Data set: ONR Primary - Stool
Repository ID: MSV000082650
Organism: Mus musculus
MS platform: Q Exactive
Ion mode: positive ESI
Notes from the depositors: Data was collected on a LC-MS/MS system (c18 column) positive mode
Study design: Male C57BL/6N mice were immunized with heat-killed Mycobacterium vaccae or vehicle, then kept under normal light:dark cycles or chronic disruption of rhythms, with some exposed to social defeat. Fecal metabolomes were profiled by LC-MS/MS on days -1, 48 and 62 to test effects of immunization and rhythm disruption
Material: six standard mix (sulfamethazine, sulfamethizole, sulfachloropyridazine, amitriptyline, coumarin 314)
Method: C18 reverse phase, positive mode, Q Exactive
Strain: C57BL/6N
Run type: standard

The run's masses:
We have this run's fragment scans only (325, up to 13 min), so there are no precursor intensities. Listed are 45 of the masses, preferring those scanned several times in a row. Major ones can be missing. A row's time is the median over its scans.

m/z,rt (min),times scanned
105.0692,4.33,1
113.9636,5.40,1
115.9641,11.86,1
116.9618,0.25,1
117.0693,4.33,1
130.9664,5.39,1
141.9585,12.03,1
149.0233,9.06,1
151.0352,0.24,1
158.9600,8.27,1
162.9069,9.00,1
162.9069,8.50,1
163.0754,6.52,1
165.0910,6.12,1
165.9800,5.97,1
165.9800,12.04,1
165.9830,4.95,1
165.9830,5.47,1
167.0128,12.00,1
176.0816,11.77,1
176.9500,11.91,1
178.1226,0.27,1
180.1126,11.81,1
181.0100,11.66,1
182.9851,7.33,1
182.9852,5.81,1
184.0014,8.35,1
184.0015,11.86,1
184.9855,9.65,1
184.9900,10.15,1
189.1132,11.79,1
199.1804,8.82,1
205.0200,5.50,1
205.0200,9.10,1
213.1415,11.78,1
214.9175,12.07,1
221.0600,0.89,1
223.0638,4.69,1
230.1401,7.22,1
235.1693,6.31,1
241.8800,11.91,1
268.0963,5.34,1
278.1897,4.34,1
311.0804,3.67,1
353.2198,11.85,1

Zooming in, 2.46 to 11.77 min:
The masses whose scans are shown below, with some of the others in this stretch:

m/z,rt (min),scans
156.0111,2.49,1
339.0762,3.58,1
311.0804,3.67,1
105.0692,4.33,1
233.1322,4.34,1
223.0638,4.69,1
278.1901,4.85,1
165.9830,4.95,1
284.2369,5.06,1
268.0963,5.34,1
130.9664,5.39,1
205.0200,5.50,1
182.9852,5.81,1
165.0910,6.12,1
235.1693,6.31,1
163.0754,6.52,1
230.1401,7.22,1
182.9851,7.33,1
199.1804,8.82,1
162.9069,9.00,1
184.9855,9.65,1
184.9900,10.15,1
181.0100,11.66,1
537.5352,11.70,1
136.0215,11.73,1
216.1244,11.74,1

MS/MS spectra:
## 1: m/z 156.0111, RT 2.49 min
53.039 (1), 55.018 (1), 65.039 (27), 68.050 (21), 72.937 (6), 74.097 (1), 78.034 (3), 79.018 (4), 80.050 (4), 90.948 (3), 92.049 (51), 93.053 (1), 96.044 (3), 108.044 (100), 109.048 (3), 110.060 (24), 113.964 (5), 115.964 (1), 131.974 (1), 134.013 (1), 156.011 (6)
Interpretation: The ion is C6H6NO2S+. (p = 1.00) Likely class: Benzene and substituted derivatives.

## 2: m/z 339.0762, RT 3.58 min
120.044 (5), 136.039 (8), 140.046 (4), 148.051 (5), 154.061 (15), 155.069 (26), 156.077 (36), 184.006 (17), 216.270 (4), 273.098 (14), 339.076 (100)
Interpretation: C13H15N4O5S+; most likely C13H14N4O5S as [M+H]+. No structure assigned. (p = 0.98). Likely class: Benzene and substituted derivatives.
Possible structures for C13H14N4O5S [M+H]+ (probability): COc1cc(NS(=O)(=O)c2ccc(NC=O)cc2)nc(OC)n1: 0.49; COc1cc(OC)nc(NS(=O)(=O)c2ccc(NC=O)cc2)n1 (in silico): 0.06; something else: 0.45

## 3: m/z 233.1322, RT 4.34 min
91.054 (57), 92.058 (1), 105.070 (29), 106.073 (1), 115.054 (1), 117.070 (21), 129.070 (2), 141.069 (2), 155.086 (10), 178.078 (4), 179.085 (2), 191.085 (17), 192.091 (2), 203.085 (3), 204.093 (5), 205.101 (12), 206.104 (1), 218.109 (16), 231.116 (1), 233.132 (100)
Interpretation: The ion is C18H17+. (p = 1.00)

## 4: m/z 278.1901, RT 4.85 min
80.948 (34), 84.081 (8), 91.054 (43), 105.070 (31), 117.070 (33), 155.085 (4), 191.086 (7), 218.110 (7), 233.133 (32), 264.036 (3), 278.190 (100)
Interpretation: The ion is C20H24N+. (p = 1.00) Likely class: Dibenzocycloheptenes.

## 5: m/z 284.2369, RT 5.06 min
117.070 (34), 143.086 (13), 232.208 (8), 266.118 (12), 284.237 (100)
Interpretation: The ion is C20H30N+. (p = 0.91)

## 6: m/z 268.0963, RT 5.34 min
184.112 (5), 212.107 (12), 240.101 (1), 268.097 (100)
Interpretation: The ion is C16H14NO3+. (p = 1.00) Likely class: Coumarins and derivatives.

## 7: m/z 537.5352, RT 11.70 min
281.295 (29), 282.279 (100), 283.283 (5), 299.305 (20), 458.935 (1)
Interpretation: Tentatively N-[2-(hexadecanoylamino)ethyl]hexadecanamide, CCCCCCCCCCCCCCCC(=O)NCCNC(=O)CCCCCCCCCCCCCCC or a related isomer (C34H68N2O2, [M+H]+). (p = 0.68) Likely class: Fatty Acyls.

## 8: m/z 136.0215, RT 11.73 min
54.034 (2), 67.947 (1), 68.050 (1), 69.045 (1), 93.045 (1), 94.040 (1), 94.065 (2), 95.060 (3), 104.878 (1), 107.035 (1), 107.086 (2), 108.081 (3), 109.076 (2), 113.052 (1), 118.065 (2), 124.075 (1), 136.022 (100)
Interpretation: Best ion formula, uncertain: C7H6NS+. This scan alone may not settle the call.

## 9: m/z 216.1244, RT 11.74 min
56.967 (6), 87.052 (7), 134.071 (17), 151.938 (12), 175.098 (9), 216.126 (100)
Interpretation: Best ion formula, uncertain: C11H14N5+. (p = 0.81)

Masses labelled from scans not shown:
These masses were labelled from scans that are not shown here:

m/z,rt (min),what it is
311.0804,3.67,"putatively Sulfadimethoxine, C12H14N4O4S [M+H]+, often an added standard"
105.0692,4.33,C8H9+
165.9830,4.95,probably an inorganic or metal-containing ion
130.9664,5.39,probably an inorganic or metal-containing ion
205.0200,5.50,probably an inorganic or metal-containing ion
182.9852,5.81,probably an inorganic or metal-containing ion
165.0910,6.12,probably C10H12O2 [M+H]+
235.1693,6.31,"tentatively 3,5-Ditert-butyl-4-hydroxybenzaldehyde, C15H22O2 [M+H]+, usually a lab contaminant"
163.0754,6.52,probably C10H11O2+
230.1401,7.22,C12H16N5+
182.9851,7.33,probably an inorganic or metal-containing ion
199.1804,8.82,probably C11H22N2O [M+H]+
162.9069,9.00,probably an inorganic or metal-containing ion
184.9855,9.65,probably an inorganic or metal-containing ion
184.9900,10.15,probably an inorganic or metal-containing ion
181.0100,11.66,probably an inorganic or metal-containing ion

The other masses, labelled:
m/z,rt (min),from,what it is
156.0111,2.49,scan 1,C6H6NO2S+
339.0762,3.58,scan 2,probably C13H14N4O5S [M+H]+
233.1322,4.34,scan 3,C18H17+
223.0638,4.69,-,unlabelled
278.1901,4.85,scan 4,C20H24N+
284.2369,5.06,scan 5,C20H30N+
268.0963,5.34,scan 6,C16H14NO3+
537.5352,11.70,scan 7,"tentatively N-[2-(hexadecanoylamino)ethyl]hexadecanamide or an isomer, C34H68N2O2 [M+H]+, usually a lab contaminant"
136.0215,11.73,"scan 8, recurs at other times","tentatively C7H6NS+ (perhaps background, or a peak's tail)"
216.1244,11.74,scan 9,tentatively C11H14N5+